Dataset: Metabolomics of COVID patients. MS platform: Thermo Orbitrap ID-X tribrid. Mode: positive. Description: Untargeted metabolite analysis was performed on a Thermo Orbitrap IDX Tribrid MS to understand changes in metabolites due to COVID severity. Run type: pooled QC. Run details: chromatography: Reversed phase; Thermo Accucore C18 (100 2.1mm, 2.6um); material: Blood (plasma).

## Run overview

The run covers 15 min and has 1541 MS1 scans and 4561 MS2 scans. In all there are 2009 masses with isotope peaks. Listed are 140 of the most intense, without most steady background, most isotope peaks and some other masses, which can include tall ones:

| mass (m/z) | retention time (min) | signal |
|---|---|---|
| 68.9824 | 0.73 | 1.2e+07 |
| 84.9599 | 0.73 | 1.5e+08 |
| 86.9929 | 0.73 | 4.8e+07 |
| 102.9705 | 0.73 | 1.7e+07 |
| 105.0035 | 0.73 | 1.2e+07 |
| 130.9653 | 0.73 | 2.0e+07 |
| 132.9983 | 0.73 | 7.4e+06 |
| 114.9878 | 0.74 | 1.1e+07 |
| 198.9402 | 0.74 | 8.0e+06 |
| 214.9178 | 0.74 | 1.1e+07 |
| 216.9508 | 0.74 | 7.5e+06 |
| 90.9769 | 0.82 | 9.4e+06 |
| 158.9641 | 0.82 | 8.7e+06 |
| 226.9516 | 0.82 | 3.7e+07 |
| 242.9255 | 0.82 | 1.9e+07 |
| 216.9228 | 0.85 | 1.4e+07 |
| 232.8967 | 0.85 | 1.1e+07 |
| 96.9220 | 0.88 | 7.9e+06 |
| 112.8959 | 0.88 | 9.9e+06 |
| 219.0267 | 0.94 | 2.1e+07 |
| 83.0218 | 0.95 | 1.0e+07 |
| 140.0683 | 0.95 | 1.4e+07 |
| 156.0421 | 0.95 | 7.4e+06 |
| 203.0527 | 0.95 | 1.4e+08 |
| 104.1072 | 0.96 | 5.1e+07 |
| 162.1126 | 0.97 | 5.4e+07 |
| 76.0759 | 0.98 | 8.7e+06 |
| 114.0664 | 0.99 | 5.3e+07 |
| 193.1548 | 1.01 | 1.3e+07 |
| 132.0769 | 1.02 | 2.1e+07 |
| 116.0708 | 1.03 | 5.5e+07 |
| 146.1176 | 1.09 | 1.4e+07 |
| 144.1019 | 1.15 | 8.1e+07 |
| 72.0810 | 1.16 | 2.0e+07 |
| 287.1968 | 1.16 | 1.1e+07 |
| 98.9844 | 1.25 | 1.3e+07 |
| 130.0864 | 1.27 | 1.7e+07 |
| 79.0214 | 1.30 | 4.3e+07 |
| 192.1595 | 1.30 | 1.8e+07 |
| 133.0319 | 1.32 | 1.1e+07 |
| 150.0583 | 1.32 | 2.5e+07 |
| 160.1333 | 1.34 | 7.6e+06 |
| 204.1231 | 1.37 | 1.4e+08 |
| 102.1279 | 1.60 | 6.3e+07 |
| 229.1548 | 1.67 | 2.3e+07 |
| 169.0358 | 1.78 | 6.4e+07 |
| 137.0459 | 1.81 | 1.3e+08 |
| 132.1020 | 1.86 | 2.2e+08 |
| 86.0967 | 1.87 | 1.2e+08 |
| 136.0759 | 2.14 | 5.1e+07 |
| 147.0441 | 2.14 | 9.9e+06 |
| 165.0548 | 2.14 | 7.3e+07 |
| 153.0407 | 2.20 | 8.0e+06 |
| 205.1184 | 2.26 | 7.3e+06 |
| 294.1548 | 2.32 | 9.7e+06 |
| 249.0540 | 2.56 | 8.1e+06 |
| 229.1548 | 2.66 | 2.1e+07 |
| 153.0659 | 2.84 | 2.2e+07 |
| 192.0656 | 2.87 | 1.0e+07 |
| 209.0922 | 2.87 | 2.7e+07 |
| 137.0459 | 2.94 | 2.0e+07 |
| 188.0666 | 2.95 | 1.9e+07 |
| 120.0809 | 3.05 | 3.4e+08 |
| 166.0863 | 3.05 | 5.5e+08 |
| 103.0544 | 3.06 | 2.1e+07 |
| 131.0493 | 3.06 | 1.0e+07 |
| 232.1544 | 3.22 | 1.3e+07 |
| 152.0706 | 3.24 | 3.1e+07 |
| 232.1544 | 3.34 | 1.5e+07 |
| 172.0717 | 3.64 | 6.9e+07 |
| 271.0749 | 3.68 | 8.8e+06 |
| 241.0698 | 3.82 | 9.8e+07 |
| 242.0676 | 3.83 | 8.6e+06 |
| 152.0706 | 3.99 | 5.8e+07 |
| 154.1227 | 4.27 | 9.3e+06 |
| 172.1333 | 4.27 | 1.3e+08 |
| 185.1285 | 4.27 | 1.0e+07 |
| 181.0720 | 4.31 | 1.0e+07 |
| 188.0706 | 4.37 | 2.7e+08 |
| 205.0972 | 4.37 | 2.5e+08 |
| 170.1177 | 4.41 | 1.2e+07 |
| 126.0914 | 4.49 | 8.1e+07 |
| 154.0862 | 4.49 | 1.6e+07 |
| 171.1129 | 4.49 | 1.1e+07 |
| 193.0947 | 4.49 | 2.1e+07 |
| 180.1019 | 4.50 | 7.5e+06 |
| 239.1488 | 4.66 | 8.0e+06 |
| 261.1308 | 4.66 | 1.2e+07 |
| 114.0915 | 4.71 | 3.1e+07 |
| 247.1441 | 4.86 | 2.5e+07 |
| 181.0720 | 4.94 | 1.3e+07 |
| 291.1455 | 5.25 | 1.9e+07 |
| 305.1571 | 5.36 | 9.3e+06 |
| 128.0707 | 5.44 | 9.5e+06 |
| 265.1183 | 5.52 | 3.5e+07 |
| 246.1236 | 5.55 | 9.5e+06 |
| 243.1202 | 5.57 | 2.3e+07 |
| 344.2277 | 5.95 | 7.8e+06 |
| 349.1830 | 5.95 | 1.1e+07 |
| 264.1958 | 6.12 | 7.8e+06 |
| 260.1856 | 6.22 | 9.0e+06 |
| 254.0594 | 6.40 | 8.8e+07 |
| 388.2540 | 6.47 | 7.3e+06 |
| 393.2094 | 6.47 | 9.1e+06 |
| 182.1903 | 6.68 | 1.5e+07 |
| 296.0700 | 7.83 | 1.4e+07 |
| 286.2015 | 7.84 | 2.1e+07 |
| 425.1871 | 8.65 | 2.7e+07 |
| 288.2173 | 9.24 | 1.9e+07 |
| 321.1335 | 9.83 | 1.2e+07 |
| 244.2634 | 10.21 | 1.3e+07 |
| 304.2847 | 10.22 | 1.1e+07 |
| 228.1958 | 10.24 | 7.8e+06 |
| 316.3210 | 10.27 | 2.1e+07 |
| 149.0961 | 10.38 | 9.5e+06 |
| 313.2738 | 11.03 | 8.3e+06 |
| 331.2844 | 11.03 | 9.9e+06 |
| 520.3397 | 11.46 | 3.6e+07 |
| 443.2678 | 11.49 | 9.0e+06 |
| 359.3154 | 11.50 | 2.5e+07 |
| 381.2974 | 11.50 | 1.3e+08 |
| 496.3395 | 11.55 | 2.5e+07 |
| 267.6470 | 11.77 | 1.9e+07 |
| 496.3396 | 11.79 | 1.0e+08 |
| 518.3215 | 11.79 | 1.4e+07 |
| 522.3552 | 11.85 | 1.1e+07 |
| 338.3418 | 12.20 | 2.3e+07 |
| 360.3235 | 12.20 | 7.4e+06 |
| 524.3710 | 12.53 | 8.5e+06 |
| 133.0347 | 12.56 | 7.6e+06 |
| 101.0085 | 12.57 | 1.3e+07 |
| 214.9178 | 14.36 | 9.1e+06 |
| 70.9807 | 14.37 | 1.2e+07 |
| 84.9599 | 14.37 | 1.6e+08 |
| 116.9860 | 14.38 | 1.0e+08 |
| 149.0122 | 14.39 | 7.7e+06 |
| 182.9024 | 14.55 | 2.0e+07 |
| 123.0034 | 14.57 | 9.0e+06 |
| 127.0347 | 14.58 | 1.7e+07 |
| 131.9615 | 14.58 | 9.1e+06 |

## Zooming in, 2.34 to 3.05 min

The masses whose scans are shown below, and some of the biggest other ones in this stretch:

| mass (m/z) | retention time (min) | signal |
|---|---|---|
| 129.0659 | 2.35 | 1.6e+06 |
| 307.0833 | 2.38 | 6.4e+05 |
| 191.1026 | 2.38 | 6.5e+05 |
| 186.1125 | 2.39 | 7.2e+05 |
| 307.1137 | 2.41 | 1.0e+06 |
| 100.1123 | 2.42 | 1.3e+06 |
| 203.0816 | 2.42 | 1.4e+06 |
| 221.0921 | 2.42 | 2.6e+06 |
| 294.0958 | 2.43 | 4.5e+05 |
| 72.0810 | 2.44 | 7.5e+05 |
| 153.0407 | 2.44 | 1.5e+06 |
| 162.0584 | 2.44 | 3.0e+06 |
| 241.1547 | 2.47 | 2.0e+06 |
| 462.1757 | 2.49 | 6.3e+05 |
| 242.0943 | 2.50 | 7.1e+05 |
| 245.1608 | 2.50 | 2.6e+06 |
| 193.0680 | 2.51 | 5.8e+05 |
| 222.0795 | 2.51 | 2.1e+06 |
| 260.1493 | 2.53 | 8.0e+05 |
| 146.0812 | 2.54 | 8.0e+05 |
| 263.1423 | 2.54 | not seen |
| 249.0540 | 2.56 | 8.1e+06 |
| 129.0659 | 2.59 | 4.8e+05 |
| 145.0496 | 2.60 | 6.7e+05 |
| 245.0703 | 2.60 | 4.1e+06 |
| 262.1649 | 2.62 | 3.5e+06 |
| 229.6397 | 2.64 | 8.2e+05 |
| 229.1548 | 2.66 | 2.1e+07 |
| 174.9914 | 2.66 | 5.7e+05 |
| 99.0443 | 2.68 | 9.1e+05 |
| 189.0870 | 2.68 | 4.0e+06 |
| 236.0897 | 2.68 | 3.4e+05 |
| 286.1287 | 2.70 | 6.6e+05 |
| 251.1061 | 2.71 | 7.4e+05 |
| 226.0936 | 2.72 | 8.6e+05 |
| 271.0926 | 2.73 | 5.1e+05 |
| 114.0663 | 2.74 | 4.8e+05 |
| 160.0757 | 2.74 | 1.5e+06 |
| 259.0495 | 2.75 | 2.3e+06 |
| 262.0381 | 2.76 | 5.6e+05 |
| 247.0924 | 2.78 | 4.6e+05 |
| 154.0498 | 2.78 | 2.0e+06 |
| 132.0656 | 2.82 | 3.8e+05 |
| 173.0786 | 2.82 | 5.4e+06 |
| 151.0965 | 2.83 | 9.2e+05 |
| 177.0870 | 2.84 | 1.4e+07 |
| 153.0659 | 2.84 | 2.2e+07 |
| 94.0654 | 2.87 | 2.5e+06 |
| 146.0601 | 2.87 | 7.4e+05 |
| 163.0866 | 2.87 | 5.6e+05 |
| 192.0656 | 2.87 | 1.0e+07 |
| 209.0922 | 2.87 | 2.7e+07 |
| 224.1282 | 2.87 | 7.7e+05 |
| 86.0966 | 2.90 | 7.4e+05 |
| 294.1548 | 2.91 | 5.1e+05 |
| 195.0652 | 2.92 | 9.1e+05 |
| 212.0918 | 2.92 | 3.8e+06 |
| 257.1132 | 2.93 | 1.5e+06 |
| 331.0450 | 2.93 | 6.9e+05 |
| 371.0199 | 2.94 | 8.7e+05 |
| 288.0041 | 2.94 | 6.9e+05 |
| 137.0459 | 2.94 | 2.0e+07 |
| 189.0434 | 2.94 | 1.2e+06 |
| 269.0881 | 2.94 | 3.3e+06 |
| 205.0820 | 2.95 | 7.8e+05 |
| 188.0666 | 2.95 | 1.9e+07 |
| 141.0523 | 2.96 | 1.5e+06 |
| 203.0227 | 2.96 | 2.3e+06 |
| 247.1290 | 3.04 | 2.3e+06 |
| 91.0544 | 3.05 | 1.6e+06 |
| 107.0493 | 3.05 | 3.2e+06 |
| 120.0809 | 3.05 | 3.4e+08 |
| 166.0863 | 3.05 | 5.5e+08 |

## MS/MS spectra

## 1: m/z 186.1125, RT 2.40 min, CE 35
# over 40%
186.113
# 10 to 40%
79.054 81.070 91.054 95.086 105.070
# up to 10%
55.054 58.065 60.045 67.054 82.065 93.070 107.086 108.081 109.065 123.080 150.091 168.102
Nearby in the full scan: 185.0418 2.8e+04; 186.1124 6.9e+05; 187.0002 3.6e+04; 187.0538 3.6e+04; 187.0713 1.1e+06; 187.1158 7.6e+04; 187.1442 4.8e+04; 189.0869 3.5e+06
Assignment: Composition C9H16NO3+; not identified further. Estimated probability 0.97.
Peaks: 186.113 = C9H16NO3+ (precursor); 168.102 = C9H14NO2+ (H2O lost); 150.091 = C9H12NO+ (2 H2O lost); 123.080 = C8H11O+ (CH5NO2 lost); 109.065 = C7H9O+ (C2H7NO2 lost); 108.081 = C7H10N+ (C2H6O3 lost); 107.086 = C8H11+ (CH5NO3 lost); 105.070 = C8H9+; 95.086 = C7H11+ (C2H5NO3 lost); 93.070 = C7H9+ (C2H7NO3 lost); 91.054 = C7H7+; 82.065 = C5H8N+; 81.070 = C6H9+; 79.054 = C6H7+; 67.054 = C5H7+; 60.045 = C2H6NO+; 58.065 = C3H8N+; 55.054 = C4H7+

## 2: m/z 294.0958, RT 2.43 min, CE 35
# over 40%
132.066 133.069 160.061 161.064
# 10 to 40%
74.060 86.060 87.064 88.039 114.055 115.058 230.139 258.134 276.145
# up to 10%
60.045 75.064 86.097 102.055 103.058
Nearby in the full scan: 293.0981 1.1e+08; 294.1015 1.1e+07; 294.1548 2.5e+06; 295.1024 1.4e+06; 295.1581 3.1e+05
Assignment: Low-mass fragments fit 160.061 C6H10NO4+, 132.066 C5H10NO3+, 114.055 C5H8NO2+, 102.055 C4H8NO2+, 88.039 C3H6NO2+, 86.097 C5H12N+, 86.060 C4H8NO+, 74.060 C3H8NO+, 60.045 C2H6NO+. The spectrum may be mixed.

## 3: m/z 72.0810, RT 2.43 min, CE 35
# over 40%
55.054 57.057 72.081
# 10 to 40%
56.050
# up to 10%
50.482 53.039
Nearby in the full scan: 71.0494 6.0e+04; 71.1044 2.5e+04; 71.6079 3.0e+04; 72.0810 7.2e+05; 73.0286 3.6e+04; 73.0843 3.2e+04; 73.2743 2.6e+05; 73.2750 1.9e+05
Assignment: Ion C4H10N+, likely [M+H]+ of C4H9N; structure open. Estimated probability 0.86.
Peaks: 72.081 = C4H10N+ (precursor); 56.050 = C3H6N+ (CH4 lost); 55.054 = C4H7+ (NH3 lost)

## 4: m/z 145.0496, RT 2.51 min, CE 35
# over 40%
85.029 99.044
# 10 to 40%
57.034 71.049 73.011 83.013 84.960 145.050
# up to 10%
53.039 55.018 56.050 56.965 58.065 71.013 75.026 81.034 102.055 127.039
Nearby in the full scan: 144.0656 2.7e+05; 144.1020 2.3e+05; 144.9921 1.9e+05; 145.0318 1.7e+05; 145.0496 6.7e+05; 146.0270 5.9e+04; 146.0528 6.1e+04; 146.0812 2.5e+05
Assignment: Composition C6H9O4+; not identified further. Estimated probability 1.00.
Peaks: 145.050 = C6H9O4+ (precursor); 127.039 = C6H7O3+ (H2O lost); 99.044 = C5H7O2+ (CH2O2 lost); 85.029 = C4H5O2+ (C2H4O2 lost); 83.013 = C4H3O2+ (C2H6O2 lost); 81.034 = C5H5O+ (CH2O2 + H2O lost); 71.049 = C4H7O+ (C2H2O3 lost); 71.013 = C3H3O2+ (C3H6O2 lost); 57.034 = C3H5O+ (C3H4O3 lost); 55.018 = C3H3O+ (C3H6O3 lost); 53.039 = C4H5+ (C2H4O4 lost)

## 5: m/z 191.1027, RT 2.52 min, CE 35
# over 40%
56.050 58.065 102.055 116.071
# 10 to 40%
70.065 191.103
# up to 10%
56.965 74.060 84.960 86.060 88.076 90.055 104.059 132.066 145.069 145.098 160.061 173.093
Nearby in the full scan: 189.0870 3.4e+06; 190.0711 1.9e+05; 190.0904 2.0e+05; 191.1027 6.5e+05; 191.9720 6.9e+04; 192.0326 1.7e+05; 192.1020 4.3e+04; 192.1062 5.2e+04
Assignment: Ion C7H15N2O4+, likely [M+H]+ of C7H14N2O4; structure open. Estimated probability 0.96.
Peaks: 191.103 = C7H15N2O4+ (precursor); 173.093 = C7H13N2O3+ (H2O lost); 160.061 = C6H10NO4+ (CH5N lost); 145.098 = C6H13N2O2+ (CH2O2 lost); 132.066 = C5H10NO3+ (C2H5NO lost); 116.071 = C5H10NO2+ (C2H5NO2 lost); 102.055 = C4H8NO2+ (C3H7NO2 lost); 90.055 = C3H8NO2+; 88.076 = C4H10NO+; 86.060 = C4H8NO+; 70.065 = C4H8N+; 58.065 = C3H8N+; 56.050 = C3H6N+
Structure candidates for C7H14N2O4 [M+H]+, most likely first: 2-[2-[carboxymethyl(methyl)amino]ethylamino]acetic acid, CN(CCNCC(=O)O)CC(=O)O (in silico), p=0.11; CC(NCCNCC(=O)O)C(=O)O (in silico), p=0.06; none of these, p=0.83

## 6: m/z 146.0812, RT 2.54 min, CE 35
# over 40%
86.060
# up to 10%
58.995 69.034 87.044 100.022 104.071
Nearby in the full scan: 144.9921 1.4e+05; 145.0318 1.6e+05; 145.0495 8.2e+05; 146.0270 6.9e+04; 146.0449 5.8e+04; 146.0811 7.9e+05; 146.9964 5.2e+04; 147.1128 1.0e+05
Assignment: Likely 4-acetamidobutanoate, CC(=O)NCCCC(=O)O (C6H11NO3, [M+H]+). Estimated probability 0.76.
Peaks: 87.044 = C4H7O2+ (*CCCC(=O)O); 86.060 = C4H8NO+ (*CCNC(C)=O)
Structure candidates for C6H11NO3 [M+H]+, most likely first: 4-acetamidobutanoate, CC(=O)NCCCC(=O)O, p=0.76; none of these, p=0.24

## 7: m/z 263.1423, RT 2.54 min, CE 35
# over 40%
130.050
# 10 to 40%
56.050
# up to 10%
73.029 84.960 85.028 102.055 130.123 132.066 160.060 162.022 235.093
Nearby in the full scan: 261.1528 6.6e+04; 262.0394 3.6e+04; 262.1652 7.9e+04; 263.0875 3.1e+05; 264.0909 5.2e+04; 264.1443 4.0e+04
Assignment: Formula candidates: C11H23N2O3S+, score 0.86. Top candidate: [M+H]+ of C11H22N2O3S. Assuming C11H23N2O3S+: assigned ions: 162.022 C5H8NO3S+, 130.050 C5H8NO3+, 102.055 C4H8NO2+, 56.050 C3H6N+.

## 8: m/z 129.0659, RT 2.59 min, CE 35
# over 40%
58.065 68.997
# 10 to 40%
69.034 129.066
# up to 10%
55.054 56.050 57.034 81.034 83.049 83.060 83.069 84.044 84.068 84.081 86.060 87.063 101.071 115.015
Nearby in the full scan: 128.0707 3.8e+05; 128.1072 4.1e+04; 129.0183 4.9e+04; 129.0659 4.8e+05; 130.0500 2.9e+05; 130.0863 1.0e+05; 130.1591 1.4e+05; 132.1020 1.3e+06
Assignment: Tentatively 5,6-dihydro thymine, CC1CNC(=O)NC1=O or a related isomer (C5H8N2O2, [M+H]+). Estimated probability 0.61. Class: Diazines.
Peaks: 129.066 = C5H9N2O2+ (precursor); 86.060 = C4H8NO+ (HNCO lost); 84.044 = C4H6NO+ (CH3NO lost); 83.060 = C4H7N2+ (CH2O2 lost); 69.034 = C4H5O+ (CH4N2O lost); 68.997 = C3HO2+ (C2H8N2 lost); 58.065 = C3H8N+ (C2HNO2 lost); 55.054 = C4H7+ (CH2N2O2 lost)
Structure candidates for C5H8N2O2 [M+H]+, most likely first: 5,6-dihydro thymine, CC1CNC(=O)NC1=O, p=0.31; 4-methyldiazinane-3,6-dione, CC1CC(=O)NNC1=O, p=0.07; 5-hydroxy-1,3,4,5-tetrahydro-1,3-diazepin-2-one, O=C1NC=CC(O)CN1, p=0.04; none of these, p=0.58

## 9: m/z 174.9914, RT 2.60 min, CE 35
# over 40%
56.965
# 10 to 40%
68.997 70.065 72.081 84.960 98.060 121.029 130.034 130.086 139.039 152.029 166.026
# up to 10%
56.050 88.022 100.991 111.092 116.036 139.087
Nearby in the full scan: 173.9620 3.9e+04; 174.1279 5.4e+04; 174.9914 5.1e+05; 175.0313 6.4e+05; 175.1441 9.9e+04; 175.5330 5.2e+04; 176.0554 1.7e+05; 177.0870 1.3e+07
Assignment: No annotation. The spectrum may be mixed.

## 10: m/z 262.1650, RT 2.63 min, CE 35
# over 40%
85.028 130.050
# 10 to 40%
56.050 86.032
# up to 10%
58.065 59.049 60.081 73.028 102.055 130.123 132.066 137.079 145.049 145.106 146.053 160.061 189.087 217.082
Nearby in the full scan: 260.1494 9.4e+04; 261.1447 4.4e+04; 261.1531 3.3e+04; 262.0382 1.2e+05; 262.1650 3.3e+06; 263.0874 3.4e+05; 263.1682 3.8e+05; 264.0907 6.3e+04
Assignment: Level 3: CAR 5:0;O | C12H23NO5 | [M+H]+.
Peaks: 130.050 = C5H8NO3+; 102.055 = C4H8NO2+; 85.028 = C4H5O2+; 59.049 = C3H7O+; 56.050 = C3H6N+

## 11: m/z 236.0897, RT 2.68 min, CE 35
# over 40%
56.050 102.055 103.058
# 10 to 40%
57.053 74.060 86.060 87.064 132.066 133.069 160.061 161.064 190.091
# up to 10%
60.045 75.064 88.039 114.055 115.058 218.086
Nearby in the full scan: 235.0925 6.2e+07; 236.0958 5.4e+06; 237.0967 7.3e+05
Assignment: Low-mass fragments fit 160.061 C6H10NO4+, 132.066 C5H10NO3+, 114.055 C5H8NO2+, 102.055 C4H8NO2+, 88.039 C3H6NO2+, 86.060 C4H8NO+, 74.060 C3H8NO+, 56.050 C3H6N+. The spectrum may be mixed.

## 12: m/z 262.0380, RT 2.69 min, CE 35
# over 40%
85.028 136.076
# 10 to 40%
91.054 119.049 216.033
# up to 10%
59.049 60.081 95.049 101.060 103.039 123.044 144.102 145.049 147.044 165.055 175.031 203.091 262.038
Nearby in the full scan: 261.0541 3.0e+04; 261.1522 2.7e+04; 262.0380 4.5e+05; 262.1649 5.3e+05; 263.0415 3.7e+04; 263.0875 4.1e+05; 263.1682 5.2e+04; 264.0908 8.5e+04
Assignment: Likely tyrosine O-sulfate, NC(Cc1ccc(OS(=O)(=O)O)cc1)C(=O)O (C9H11NO6S, [M+H]+). Estimated probability 0.71. The spectrum may be mixed.
Peaks: 262.038 = C9H12NO6S+ (precursor); 216.033 = C8H10NO4S+ (CH2O2 lost); 165.055 = C9H9O3+ (H3NO3S lost); 145.049 = C6H9O4+; 136.076 = C8H10NO+ tyrosine immonium; 123.044 = C7H7O2+; 119.049 = C8H7O+; 103.039 = C4H7O3+; 91.054 = C7H7+ benzyl/tropylium; 85.028 = C4H5O2+; 59.049 = C3H7O+
Structure candidates for C9H11NO6S [M+H]+, most likely first: tyrosine O-sulfate, NC(Cc1ccc(OS(=O)(=O)O)cc1)C(=O)O, p=0.71; N-sulfotyrosine, O=C(O)C(Cc1ccc(O)cc1)NS(=O)(=O)O, p=0.04; none of these, p=0.25

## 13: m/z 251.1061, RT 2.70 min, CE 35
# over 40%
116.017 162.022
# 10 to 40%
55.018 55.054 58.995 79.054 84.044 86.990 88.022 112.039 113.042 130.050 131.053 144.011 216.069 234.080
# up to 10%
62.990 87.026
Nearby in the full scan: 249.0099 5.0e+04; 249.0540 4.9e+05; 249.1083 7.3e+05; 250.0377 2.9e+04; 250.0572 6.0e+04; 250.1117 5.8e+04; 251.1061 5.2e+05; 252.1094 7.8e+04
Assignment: Level 4: C9H18N2O4S | [M+H]+.
Peaks: 234.080 = C9H16NO4S+ (NH3 lost); 216.069 = C9H14NO3S+ (H2O + NH3 lost); 162.022 = C5H8NO3S+ (C4H11NO lost); 131.053 = C6H11OS+; 130.050 = C5H8NO3+; 116.017 = C4H6NOS+; 113.042 = C6H9S+; 112.039 = C5H6NO2+; 88.022 = C3H6NS+; 87.026 = C4H7S+; 86.990 = C3H3OS+; 84.044 = C4H6NO+; 79.054 = C6H7+; 62.990 = CH3OS+; 58.995 = C2H3S+; 55.054 = C4H7+; 55.018 = C3H3O+

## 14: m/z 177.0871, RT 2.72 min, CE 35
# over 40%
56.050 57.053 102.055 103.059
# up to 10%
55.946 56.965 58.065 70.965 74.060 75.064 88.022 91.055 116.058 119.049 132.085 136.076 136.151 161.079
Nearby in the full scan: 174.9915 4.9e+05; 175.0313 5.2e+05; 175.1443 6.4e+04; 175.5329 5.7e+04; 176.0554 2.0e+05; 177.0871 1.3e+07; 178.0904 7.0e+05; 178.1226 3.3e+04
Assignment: Likely Ethylenediaminediacetic acid, O=C(O)CNCCNCC(=O)O (C6H12N2O4, [M+H]+). Much of the strong signal is not assigned to this ion.

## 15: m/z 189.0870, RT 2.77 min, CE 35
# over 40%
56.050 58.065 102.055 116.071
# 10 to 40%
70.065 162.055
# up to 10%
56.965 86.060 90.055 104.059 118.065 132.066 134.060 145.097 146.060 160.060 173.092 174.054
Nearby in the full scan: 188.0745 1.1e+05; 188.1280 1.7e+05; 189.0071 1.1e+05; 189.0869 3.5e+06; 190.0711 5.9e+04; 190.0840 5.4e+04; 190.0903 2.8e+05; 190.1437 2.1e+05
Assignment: Composition C7H13N2O4+; not identified further. Estimated probability 0.98.
Peaks: 145.097 = C6H13N2O2+ (CO2 lost); 132.066 = C5H10NO3+ (C2H3NO lost); 116.071 = C5H10NO2+ (C2H3NO2 lost); 102.055 = C4H8NO2+ (C3H5NO2 lost); 90.055 = C3H8NO2+ (C4H5NO2 lost); 86.060 = C4H8NO+; 70.065 = C4H8N+; 58.065 = C3H8N+; 56.050 = C3H6N+

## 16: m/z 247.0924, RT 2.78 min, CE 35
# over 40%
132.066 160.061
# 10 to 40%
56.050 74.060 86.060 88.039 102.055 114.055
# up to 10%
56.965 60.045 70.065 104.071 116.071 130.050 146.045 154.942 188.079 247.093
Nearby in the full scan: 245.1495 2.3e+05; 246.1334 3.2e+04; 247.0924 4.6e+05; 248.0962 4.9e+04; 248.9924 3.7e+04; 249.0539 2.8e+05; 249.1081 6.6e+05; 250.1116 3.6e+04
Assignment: Composition C9H15N2O6+; not identified further. Estimated probability 1.00.
Peaks: 247.093 = C9H15N2O6+ (precursor); 160.061 = C6H10NO4+ (C3H5NO2 lost); 132.066 = C5H10NO3+; 130.050 = C5H8NO3+; 116.071 = C5H10NO2+; 114.055 = C5H8NO2+; 102.055 = C4H8NO2+; 88.039 = C3H6NO2+; 86.060 = C4H8NO+; 74.060 = C3H8NO+; 60.045 = C2H6NO+; 56.050 = C3H6N+
Structure candidates, most likely first: O=C(O)CN(CO)CCN(CC(=O)O)CC(=O)O as [M+H-H2O]+, p=0.17; C=[N+](CCN(CC(=O)O)CC(=O)O)CC(=O)O as [M]+, p=0.06; none of these, p=0.77

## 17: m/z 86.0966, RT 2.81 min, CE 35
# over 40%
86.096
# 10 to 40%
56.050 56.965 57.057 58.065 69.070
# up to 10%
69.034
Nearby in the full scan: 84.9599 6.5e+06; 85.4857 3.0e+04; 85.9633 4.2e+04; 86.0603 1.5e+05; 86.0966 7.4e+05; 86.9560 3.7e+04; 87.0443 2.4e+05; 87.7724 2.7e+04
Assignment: Composition C5H12N+; not identified further. Estimated probability 1.00.
Peaks: 86.096 = C5H12N+ (precursor); 69.070 = C5H9+ (NH3 lost); 58.065 = C3H8N+ (C2H4 lost); 56.050 = C3H6N+ (C2H6 lost)

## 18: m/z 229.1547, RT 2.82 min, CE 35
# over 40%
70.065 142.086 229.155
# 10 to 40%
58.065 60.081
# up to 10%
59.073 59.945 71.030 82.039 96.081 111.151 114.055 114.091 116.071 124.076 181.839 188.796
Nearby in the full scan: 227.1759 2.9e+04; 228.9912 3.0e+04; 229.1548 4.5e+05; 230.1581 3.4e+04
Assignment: Tentatively Tmap, CC(C(=O)N1CCCC1C(=O)[O-])[N+](C)(C)C (C11H21N2O3, [M]+). Estimated probability 0.69.
Peaks: 229.155 = C11H21N2O3+ (precursor); 142.086 = C7H12NO2+ (C4H9NO lost); 124.076 = C7H10NO+; 114.055 = C5H8NO2+; 96.081 = C6H10N+; 70.065 = C4H8N+; 60.081 = C3H10N+; 58.065 = C3H8N+
Structure candidates for C11H20N2O3 [M]+, most likely first: Tmap, CC(C(=O)N1CCCC1C(=O)[O-])[N+](C)(C)C, p=0.69; none of these, p=0.31

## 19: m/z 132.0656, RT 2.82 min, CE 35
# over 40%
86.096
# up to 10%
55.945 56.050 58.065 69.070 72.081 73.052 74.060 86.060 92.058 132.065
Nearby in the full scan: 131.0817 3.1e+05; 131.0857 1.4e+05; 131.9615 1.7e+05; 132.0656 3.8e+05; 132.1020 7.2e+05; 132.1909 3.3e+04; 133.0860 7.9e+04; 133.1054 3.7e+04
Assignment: Composition C5H10NO3+; not identified further. Possibly formed in the source. Much of the strong signal is not assigned to this ion. The spectrum may be mixed.

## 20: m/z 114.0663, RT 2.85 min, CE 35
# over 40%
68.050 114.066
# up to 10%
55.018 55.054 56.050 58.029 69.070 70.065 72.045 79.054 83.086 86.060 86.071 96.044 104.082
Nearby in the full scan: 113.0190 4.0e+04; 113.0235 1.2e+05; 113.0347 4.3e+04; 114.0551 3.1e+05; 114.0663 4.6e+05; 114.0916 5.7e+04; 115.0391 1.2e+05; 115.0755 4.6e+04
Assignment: Ion C4H8N3O+, likely [M+H]+ of C4H7N3O; structure open.

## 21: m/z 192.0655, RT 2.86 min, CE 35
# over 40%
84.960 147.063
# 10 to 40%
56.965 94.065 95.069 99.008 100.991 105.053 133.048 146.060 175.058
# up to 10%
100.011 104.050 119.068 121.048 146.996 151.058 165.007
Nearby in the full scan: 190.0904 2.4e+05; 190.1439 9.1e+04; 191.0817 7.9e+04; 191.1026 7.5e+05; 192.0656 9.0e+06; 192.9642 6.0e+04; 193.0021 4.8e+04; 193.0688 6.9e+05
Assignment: Tentative composition C10H10NO3+. Much of the strong signal is not assigned to this ion.

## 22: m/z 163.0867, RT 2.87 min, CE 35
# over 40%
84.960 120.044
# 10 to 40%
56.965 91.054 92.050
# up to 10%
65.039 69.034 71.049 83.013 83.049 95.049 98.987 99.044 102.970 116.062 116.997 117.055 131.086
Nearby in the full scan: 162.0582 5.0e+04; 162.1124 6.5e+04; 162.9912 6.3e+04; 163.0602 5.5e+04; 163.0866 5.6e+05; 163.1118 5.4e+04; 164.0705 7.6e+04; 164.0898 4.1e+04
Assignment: Tentative composition C9H11N2O+. Estimated probability 0.53.
Peaks: 120.044 = C7H6NO+ (C2H5N lost); 92.050 = C6H6N+ (C3H5NO lost); 91.054 = C7H7+ (C2H4N2O lost); 83.049 = C5H7O+ (C4H4N2 lost); 65.039 = C5H5+ (C4H6N2O lost)

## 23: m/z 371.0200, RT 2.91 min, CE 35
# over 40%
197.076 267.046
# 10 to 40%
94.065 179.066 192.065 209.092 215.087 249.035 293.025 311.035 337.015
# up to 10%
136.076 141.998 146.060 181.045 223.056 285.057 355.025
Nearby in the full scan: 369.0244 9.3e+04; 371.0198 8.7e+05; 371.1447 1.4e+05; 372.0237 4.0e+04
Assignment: Low-mass fragments fit 136.076 C8H10NO+, 94.065 C6H8N+.

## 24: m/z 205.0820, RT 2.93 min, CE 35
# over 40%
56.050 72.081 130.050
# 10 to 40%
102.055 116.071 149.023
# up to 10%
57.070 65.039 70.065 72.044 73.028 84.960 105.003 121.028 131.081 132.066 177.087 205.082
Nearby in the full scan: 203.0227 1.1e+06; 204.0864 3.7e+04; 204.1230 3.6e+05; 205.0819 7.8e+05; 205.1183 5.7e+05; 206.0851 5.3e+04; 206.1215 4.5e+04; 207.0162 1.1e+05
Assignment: Ion C7H13N2O5+, likely [M+H]+ of C7H12N2O5; structure open. Estimated probability 0.91.
Peaks: 205.082 = C7H13N2O5+ (precursor); 130.050 = C5H8NO3+ (C2H5NO2 lost); 116.071 = C5H10NO2+ (C2H3NO3 lost); 102.055 = C4H8NO2+; 73.028 = C3H5O2+; 72.081 = C4H10N+; 72.044 = C3H6NO+; 70.065 = C4H8N+; 57.070 = C4H9+; 56.050 = C3H6N+
Structure candidates for C7H12N2O5 [M+H]+, most likely first: O=CN(CCNCC(=O)O)CC(=O)O (in silico), p=0.18; glycyl-glutamate, NCC(=O)NC(CCC(=O)O)C(=O)O, p=0.04; none of these, p=0.78

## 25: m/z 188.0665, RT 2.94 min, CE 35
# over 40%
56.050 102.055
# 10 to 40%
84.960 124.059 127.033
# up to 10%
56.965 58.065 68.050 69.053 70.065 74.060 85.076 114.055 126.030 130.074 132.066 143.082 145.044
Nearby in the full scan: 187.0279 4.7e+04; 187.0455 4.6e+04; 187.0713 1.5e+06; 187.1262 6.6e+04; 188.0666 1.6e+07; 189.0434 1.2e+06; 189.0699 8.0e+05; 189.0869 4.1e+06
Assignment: Likely Hydroxymetronidazole, O=[N+]([O-])c1cnc(CO)n1CCO (C6H9N3O4, [M+H]+). Estimated probability 0.76. Class: Azoles. This scan alone may not settle the call.
Peaks: 126.030 = C4H4N3O2+ (C2H6O2 lost); 102.055 = C4H8NO2+ (C2H2N2O2 lost); 74.060 = C3H8NO+; 58.065 = C3H8N+; 56.050 = C3H6N+
Structure candidates for C6H9N3O4 [M+H]+, most likely first: Hydroxymetronidazole, O=[N+]([O-])c1cnc(CO)n1CCO, p=0.76; none of these, p=0.24

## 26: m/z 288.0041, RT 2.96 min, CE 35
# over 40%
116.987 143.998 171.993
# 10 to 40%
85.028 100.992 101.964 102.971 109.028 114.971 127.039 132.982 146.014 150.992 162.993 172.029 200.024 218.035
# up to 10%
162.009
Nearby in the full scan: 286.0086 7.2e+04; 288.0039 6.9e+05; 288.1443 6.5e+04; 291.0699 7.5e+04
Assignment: Low-mass fragments fit 85.028 C4H5O2+.

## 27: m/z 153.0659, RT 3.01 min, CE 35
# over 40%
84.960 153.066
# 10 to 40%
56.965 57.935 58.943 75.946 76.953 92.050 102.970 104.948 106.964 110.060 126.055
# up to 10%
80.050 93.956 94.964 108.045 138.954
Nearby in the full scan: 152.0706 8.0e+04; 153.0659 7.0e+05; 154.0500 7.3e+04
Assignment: Composition C7H9N2O2+; not identified further. This scan alone may not settle the call. Much of the strong signal is not assigned to this ion.

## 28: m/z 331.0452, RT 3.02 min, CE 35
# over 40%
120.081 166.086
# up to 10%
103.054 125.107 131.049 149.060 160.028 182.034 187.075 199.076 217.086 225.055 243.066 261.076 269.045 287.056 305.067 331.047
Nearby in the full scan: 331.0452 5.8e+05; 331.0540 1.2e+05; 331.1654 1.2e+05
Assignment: Likely calcium adduct ion: CaC10H15N2O8+. This scan alone may not settle the call. Estimated probability 0.70.

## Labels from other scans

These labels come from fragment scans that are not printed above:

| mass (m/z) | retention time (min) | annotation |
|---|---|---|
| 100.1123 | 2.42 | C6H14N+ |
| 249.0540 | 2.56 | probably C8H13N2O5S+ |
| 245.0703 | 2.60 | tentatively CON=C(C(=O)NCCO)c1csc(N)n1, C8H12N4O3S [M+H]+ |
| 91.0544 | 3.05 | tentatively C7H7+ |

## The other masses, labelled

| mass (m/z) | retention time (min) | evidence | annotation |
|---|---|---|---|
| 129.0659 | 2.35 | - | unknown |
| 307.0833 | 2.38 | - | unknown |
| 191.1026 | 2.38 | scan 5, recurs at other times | probably C7H14N2O4 [M+H]+ (perhaps background, or a peak's tail) |
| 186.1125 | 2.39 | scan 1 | C9H16NO3+ |
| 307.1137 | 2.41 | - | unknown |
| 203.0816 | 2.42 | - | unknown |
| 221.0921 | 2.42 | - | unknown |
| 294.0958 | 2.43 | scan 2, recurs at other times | unknown (perhaps background, or a peak's tail) |
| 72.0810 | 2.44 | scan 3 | probably C4H9N [M+H]+ |
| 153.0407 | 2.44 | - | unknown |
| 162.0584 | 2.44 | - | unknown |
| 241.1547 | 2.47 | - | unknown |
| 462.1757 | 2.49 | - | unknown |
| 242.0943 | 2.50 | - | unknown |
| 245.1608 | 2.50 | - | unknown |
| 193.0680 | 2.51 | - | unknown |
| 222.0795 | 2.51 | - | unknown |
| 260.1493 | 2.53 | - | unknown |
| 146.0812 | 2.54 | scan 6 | likely 4-acetamidobutanoate, C6H11NO3 [M+H]+ |
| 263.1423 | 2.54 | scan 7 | unknown |
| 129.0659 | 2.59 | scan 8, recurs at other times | tentatively 5,6-dihydro thymine or an isomer, C5H8N2O2 [M+H]+ (perhaps background, or a peak's tail) |
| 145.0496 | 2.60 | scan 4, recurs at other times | C6H9O4+ (perhaps background, or a peak's tail) |
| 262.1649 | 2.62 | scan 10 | CAR 5:0;O, C12H23NO5 [M+H]+ |
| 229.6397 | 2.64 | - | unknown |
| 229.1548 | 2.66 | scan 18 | tentatively Tmap, C11H21N2O3 [M]+ |
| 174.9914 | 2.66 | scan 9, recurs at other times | unknown (perhaps background, or a peak's tail) |
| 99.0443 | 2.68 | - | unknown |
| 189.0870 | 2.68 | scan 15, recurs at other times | C7H13N2O4+ (perhaps background, or a peak's tail) |
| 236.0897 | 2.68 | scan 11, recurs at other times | unknown (perhaps background, or a peak's tail) |
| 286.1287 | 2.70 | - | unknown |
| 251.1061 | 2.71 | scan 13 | probably C9H18N2O4S [M+H]+ |
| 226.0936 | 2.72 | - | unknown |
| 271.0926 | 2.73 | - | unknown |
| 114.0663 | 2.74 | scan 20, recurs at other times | probably C4H7N3O [M+H]+ (perhaps background, or a peak's tail) |
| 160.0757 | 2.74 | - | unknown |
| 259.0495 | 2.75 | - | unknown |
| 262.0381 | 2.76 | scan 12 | likely tyrosine O-sulfate, C9H11NO6S [M+H]+ (the spectrum may be mixed) |
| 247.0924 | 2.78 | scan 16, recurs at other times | C9H15N2O6+ (perhaps background, or a peak's tail) |
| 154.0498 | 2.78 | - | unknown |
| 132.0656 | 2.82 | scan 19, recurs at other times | probably C5H10NO3+ (the spectrum may be mixed) (perhaps background, or a peak's tail) |
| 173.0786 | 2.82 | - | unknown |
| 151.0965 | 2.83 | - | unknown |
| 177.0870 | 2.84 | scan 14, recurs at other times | likely Ethylenediaminediacetic acid, C6H12N2O4 [M+H]+ (the spectrum may be mixed) (perhaps background, or a peak's tail) |
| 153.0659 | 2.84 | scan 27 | probably C7H9N2O2+ (the spectrum may be mixed) |
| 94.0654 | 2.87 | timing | probably an in-source fragment of the molecule that gives 192.0656 (tentatively C10H10NO3+) |
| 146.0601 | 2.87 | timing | probably an in-source fragment of the molecule that gives 192.0656 (tentatively C10H10NO3+) |
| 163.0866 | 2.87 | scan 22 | tentatively C9H11N2O+ |
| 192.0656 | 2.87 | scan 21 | tentatively C10H10NO3+ (the spectrum may be mixed) |
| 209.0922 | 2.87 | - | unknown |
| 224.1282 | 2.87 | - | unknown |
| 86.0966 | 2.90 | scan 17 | C5H12N+ |
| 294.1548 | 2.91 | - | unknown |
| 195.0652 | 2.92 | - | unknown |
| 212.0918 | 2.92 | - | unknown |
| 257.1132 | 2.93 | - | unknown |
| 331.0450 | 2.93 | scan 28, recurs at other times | probably a calcium adduct ion (perhaps background, or a peak's tail) |
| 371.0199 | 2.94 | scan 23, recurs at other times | unknown (perhaps background, or a peak's tail) |
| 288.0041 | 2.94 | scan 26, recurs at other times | unknown (perhaps background, or a peak's tail) |
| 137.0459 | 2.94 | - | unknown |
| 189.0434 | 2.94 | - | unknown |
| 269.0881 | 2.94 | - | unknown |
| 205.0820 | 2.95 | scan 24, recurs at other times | probably C7H12N2O5 [M+H]+ (perhaps background, or a peak's tail) |
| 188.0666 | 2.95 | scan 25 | likely Hydroxymetronidazole, C6H9N3O4 [M+H]+ |
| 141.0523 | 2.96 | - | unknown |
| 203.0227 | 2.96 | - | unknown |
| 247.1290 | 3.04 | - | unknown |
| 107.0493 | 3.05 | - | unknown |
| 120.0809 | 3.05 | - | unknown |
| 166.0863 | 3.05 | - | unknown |